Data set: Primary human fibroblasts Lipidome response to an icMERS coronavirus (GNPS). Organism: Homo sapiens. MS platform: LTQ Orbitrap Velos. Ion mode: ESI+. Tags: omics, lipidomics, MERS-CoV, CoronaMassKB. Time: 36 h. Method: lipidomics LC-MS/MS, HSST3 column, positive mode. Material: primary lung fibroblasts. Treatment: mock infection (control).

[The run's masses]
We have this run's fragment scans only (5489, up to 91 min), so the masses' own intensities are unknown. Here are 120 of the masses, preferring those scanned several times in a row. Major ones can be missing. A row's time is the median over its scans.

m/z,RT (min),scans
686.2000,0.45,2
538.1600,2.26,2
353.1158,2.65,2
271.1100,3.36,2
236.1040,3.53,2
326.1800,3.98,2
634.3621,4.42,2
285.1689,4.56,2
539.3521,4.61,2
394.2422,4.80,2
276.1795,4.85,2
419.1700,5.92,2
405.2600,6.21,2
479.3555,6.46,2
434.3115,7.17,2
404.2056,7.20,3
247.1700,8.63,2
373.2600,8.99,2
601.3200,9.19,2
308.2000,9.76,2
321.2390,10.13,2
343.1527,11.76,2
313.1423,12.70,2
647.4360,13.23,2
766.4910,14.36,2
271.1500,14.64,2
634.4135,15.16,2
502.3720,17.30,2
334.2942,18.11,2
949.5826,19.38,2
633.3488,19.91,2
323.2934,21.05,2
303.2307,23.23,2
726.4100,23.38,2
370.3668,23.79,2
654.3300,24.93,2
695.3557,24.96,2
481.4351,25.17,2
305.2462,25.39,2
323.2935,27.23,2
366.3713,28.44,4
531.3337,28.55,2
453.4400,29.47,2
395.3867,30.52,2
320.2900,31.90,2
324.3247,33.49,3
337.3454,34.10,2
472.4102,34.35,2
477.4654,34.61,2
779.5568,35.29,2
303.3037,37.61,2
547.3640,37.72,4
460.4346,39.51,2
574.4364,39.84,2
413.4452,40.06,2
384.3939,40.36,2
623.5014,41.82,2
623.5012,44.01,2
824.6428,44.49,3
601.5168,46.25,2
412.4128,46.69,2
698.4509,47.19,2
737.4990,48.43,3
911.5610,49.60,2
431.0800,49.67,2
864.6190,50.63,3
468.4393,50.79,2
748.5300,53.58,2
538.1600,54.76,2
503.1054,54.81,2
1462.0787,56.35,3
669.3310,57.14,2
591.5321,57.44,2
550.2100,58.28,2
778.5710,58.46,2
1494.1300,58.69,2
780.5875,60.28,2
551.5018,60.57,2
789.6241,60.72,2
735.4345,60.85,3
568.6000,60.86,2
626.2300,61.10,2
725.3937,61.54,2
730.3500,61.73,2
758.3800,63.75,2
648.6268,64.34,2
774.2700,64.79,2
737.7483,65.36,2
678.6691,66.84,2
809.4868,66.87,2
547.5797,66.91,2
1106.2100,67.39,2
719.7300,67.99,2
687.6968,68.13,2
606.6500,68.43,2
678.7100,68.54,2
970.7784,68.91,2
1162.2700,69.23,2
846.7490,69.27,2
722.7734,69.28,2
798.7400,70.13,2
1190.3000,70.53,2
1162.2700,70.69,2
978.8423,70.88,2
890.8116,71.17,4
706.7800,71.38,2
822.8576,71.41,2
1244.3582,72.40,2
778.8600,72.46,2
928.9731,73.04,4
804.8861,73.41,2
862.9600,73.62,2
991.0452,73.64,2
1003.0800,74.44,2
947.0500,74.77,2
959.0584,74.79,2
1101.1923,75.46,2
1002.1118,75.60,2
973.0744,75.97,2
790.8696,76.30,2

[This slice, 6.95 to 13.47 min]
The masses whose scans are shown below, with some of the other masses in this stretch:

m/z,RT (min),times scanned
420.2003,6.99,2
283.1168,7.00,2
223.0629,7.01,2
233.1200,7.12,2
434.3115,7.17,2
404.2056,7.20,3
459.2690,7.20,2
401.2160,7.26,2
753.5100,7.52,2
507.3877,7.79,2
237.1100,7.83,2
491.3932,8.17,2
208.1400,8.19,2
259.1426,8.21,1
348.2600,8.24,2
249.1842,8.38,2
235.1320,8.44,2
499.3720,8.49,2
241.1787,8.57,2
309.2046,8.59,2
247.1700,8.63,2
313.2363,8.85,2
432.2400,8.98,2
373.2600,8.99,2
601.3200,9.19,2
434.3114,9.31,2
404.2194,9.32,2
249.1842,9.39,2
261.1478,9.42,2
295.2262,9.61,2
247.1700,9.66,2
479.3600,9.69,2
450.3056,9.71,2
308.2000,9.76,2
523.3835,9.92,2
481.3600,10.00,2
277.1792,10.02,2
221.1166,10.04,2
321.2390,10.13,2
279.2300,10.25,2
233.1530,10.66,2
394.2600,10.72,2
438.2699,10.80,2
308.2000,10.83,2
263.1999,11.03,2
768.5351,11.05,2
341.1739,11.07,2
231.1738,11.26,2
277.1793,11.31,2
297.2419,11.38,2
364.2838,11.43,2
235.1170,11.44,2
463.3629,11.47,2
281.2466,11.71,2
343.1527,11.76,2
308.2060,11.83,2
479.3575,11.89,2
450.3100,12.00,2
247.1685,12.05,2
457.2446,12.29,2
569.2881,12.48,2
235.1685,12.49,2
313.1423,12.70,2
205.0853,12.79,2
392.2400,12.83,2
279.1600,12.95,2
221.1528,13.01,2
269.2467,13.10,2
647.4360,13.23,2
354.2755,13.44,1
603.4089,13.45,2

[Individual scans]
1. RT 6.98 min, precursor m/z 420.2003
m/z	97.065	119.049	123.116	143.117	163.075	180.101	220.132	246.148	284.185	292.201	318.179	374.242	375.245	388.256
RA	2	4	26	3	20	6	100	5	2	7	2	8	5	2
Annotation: By mass alone: 123.116 C9H15+. Formula candidates: C22H30NO7+, score 0.36.

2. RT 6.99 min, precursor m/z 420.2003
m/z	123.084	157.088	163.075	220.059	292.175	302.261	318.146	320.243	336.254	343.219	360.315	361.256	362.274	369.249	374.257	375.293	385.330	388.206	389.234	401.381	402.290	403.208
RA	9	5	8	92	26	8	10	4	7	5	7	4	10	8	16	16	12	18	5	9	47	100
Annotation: Best ion formula, uncertain: C22H30NO7+. Much of the strong signal is not assigned to this ion.

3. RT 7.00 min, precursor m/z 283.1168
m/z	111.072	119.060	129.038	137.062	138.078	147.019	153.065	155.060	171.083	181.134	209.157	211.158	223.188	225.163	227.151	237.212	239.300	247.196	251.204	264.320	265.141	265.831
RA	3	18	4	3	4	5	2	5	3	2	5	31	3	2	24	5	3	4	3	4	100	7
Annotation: Best ion formula, uncertain: C14H19O6+. This scan alone may not settle the call. Much of the strong signal is not assigned to this ion.

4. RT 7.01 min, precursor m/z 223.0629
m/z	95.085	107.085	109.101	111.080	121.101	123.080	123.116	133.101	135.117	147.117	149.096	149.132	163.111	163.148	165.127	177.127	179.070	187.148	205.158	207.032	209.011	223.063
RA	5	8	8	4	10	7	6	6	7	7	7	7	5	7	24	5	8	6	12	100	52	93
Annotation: By mass alone: 107.085 C8H11+, 95.085 C7H11+.

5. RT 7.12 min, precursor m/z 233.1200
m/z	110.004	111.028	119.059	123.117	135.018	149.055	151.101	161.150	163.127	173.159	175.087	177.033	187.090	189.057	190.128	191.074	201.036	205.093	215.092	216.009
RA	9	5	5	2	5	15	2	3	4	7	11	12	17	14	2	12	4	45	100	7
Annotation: Mass differences fit C3H6 to 191.074.

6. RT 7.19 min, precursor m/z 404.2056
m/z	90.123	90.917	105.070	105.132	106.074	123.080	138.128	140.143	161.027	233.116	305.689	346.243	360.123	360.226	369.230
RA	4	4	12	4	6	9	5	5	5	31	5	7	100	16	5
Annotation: The ion is C22H30NO6+. This scan alone may not settle the call.

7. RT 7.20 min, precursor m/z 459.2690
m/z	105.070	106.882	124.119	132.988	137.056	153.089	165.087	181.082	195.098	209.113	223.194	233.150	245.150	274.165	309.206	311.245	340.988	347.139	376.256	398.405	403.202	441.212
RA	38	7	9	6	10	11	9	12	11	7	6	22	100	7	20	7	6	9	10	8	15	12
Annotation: By mass alone: 105.070 C8H9+. Formula candidates: C22H39N2O8+, score 0.09.

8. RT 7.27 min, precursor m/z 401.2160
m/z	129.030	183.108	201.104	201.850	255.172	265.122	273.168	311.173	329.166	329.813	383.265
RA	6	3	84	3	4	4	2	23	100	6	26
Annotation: The ion is C20H33O8+. This scan alone may not settle the call. Much of the strong signal is not assigned to this ion.

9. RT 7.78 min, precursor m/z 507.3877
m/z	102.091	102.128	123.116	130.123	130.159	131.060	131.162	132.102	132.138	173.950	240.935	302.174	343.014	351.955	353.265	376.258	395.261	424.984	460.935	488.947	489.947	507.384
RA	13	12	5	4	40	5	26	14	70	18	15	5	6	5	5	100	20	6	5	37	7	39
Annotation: By mass alone: 132.138 C7H18NO+, 130.159 C8H20N+, 123.116 C9H15+, 102.128 C6H16N+.

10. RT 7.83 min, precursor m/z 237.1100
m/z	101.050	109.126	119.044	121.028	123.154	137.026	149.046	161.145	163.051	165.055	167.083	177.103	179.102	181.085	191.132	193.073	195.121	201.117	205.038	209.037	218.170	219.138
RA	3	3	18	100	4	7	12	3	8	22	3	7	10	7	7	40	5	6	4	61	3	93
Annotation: The ion is C13H17O4+. This scan alone may not settle the call. Much of the strong signal is not assigned to this ion.

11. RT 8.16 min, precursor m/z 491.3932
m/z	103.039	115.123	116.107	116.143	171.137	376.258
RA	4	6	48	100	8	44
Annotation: By mass alone: 116.143 C7H18N+, 115.123 C6H15N2+. Formula candidates: C28H51N4O3+, score 0.47.

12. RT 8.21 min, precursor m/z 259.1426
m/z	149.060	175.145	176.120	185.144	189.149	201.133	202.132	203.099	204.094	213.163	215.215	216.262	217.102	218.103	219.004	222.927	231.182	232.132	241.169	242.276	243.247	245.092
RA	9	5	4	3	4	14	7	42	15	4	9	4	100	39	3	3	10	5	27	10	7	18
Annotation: Best ion formula, uncertain: C15H19N2O2+. This scan alone may not settle the call.

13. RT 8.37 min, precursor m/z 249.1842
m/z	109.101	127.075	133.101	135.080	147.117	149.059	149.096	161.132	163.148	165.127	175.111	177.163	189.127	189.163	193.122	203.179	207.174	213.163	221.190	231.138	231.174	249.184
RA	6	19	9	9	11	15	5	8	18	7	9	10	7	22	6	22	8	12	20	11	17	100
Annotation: Ion C16H25O2+, likely [M+H]+ of C16H24O2; structure open.
Peaks: 249.184 C16H25O2+ (precursor); 231.174 C16H23O+ (H2O lost); 221.190 C15H25O+ (CO lost); 213.163 C16H21+ (2 H2O lost); 207.174 C14H23O+ (C2H2O lost); 203.179 C15H23+ (CH2O2 lost); 193.122 C12H17O2+ (C4H8 lost); 189.163 C14H21+ (C2H4O2 lost); 189.127 C13H17O+ (C3H8O lost); 177.163 C13H21+ (C3H4O2 lost); 175.111 C12H15O+ (C4H10O lost); 165.127 C11H17O+ (C5H8O lost); 163.148 C12H19+ (C4H6O2 lost); 161.132 C12H17+ (C4H8O2 lost); 149.096 C10H13O+; 149.059 C9H9O2+; 147.117 C11H15+; 135.080 C9H11O+; 133.101 C10H13+; 127.075 C7H11O2+; 109.101 C8H13+

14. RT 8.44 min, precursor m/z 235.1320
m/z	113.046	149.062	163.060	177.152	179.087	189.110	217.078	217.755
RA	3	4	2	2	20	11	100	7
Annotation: The ion is C14H19O3+. This scan alone may not settle the call. Much of the strong signal is not assigned to this ion.

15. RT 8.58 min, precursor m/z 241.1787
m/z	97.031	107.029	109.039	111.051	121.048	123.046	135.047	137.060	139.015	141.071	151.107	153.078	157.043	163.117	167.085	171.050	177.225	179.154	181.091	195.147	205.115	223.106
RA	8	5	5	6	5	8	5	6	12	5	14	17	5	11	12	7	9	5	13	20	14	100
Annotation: The ion is C14H25O3+. This scan alone may not settle the call. Much of the strong signal is not assigned to this ion.

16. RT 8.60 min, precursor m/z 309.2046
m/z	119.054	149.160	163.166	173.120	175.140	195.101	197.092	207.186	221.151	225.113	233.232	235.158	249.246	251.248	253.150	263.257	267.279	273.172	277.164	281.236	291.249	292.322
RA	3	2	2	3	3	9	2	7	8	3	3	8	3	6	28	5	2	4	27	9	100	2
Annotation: Best ion formula, uncertain: C18H29O4+. This scan alone may not settle the call. Much of the strong signal is not assigned to this ion.

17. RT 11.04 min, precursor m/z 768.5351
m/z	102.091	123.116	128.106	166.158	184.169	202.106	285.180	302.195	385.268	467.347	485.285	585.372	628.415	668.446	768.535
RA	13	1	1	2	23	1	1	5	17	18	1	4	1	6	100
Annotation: By mass alone: 166.158 C11H20N+, 123.116 C9H15+.

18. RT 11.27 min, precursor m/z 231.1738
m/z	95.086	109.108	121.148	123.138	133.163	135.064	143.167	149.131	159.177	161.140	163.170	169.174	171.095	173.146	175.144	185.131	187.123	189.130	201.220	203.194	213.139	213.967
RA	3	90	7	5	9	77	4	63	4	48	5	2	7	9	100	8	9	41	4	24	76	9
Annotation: The ion is C16H23O+. This scan alone may not settle the call. Much of the strong signal is not assigned to this ion.

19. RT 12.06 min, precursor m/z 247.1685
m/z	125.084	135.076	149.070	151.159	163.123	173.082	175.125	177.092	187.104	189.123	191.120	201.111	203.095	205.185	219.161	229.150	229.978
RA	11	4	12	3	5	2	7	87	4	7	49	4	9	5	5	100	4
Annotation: The ion is C16H23O2+. This scan alone may not settle the call. Much of the strong signal is not assigned to this ion.

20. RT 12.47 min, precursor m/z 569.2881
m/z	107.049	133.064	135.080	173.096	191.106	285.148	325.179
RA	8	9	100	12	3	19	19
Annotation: [M+H]+ of C36H40O6; a weak lead is CC(C)(c1ccc(O)cc1)c1ccc(OCC(O)COc2ccc(C(C)(C)c3ccc(OCC4CO4)cc3)cc2)cc1 or something close to it. Class: Benzene and substituted derivatives.
Peaks: 325.179 C21H25O3+; 285.148 C18H21O3+; 173.096 C12H13O+; 135.080 C9H11O+; 133.064 C9H9O+; 107.049 C7H7O+

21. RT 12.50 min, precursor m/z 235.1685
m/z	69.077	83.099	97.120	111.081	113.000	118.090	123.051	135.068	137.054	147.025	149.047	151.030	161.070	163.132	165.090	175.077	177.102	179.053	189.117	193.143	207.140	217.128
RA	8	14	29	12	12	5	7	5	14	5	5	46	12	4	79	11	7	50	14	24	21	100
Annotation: The ion is C15H23O2+. This scan alone may not settle the call. Much of the strong signal is not assigned to this ion.

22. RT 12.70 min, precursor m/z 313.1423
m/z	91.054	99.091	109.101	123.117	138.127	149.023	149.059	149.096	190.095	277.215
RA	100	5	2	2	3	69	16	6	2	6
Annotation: [M+H]+ of C19H20O4; a weak lead is Benzyl butyl phthalate, CCCCOC(=O)c1ccccc1C(=O)OCc1ccccc1 or something close to it. Class: Benzene and substituted derivatives.
Peaks: 149.096 C10H13O+; 149.059 C9H9O2+; 149.023 C8H5O3+; 91.054 C7H7+
Structure candidates for C19H20O4 [M+H]+, most likely first: Benzyl butyl phthalate, CCCCOC(=O)c1ccccc1C(=O)OCc1ccccc1, p=45%; something else, p=55%

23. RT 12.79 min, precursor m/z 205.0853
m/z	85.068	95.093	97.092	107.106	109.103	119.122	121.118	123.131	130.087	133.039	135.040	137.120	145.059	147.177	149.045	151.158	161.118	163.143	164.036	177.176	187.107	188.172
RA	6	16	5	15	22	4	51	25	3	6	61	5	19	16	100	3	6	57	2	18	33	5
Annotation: Best ion formula, uncertain: C12H13O3+. This scan alone may not settle the call. Much of the strong signal is not assigned to this ion.

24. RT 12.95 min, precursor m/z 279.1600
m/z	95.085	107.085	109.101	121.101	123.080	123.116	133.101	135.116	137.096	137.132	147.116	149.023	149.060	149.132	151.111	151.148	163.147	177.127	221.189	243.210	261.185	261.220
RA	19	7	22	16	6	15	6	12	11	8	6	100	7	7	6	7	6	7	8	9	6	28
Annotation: Ion C16H23O4+, likely [M+H]+ of C16H22O4; structure open. Class: Benzene and substituted derivatives.
Peaks: 177.127 C12H17O+; 163.147 C12H19+; 151.148 C11H19+; 151.111 C10H15O+; 149.132 C11H17+; 149.060 C9H9O2+; 149.023 C8H5O3+; 147.116 C11H15+; 137.132 C10H17+; 137.096 C9H13O+; 135.116 C10H15+; 133.101 C10H13+; 123.116 C9H15+; 123.080 C8H11O+; 121.101 C9H13+; 109.101 C8H13+; 107.085 C8H11+; 95.085 C7H11+
Structure candidates for C16H22O4 [M+H]+, most likely first: Dibutyl phthalate, CCCCOC(=O)c1ccccc1C(=O)OCCCC, p=20%; Diisobutyl phthalate, CC(C)COC(=O)c1ccccc1C(=O)OCC(C)C, p=11%; MEHP, CCCCC(CC)COC(=O)c1ccccc1C(=O)O, p=6%; Octyl hydrogen phthalate, CCCCCCCCOC(=O)c1ccccc1C(=O)O, p=4%; something else, p=59%

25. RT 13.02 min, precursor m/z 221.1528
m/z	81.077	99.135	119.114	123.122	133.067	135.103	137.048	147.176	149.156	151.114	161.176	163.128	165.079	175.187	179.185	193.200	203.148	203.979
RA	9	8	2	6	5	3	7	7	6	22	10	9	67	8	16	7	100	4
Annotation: Best ion formula, uncertain: C14H21O2+. This scan alone may not settle the call. Much of the strong signal is not assigned to this ion.

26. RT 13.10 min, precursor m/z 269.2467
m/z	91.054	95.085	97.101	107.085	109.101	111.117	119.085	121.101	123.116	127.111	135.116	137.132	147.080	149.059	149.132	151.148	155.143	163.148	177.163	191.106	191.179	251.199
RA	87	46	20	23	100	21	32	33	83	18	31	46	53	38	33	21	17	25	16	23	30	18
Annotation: Ion C17H33O2+, likely [M+H]+ of C17H32O2; structure open.
Peaks: 191.179 C14H23+; 155.143 C10H19O+; 151.148 C11H19+; 137.132 C10H17+; 135.116 C10H15+; 127.111 C8H15O+; 123.116 C9H15+; 121.101 C9H13+; 119.085 C9H11+; 111.117 C8H15+; 109.101 C8H13+; 107.085 C8H11+; 97.101 C7H13+; 95.085 C7H11+; 91.054 C7H7+

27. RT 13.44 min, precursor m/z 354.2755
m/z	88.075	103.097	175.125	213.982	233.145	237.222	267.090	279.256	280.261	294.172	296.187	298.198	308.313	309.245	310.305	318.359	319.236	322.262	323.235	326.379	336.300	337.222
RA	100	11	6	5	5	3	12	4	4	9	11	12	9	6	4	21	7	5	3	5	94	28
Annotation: By mass alone: 103.097 C3H11N4+, 88.075 C4H10NO+.

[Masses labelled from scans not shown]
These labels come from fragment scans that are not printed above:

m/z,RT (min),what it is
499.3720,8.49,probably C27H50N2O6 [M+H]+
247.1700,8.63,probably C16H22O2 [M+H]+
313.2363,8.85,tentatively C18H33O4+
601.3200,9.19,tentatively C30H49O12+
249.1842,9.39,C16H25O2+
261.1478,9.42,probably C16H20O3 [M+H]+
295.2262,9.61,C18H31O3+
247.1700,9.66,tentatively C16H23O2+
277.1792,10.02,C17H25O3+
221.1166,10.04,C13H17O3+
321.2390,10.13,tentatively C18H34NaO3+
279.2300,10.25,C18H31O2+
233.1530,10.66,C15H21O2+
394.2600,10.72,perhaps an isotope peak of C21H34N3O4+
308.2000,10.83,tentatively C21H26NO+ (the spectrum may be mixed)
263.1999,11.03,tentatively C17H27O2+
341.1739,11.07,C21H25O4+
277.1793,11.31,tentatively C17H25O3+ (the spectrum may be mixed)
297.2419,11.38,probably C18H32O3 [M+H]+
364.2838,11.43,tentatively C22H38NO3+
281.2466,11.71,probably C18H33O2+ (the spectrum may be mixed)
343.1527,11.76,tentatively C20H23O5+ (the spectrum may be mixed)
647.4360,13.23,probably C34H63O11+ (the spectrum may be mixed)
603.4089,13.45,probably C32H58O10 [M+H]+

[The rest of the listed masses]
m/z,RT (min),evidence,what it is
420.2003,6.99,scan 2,tentatively C22H30NO7+ (the spectrum may be mixed)
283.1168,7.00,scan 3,tentatively C14H19O6+ (the spectrum may be mixed)
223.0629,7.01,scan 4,no label
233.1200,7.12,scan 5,no label
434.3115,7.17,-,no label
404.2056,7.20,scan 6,probably C22H30NO6+
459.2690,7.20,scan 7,no label
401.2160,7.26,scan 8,probably C20H33O8+ (the spectrum may be mixed)
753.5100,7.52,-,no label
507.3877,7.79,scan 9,no label
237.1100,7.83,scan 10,probably C13H17O4+ (the spectrum may be mixed)
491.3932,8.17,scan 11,no label
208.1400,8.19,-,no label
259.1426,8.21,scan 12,tentatively C15H19N2O2+
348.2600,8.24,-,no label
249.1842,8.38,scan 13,probably C16H24O2 [M+H]+
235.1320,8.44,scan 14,probably C14H19O3+ (the spectrum may be mixed)
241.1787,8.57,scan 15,probably C14H25O3+ (the spectrum may be mixed)
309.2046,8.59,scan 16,tentatively C18H29O4+ (the spectrum may be mixed)
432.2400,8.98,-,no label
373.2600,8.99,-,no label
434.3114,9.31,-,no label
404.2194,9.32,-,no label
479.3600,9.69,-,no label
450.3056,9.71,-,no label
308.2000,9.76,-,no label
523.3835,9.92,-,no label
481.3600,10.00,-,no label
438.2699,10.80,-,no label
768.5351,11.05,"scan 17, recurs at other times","no label (perhaps background, or a peak's tail)"
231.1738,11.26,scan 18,probably C16H23O+ (the spectrum may be mixed)
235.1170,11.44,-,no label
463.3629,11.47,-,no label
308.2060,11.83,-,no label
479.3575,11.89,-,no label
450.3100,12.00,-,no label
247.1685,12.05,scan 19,probably C16H23O2+ (the spectrum may be mixed)
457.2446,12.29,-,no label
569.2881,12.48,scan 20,"tentatively CC(C)(c1ccc(O)cc1)c1ccc(OCC(O)COc2ccc(C(C)(C)c3ccc(OCC4CO4)cc3)cc2)cc1 or an isomer, C36H40O6 [M+H]+, usually a lab contaminant"
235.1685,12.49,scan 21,probably C15H23O2+ (the spectrum may be mixed)
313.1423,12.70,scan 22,"tentatively Benzyl butyl phthalate or an isomer, C19H20O4 [M+H]+, usually a lab contaminant"
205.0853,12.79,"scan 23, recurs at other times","tentatively C12H13O3+ (the spectrum may be mixed) (perhaps background, or a peak's tail)"
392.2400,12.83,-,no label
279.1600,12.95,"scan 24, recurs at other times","probably C16H22O4 [M+H]+ (perhaps background, or a peak's tail)"
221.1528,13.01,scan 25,tentatively C14H21O2+ (the spectrum may be mixed)
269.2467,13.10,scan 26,probably C17H32O2 [M+H]+
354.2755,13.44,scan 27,no label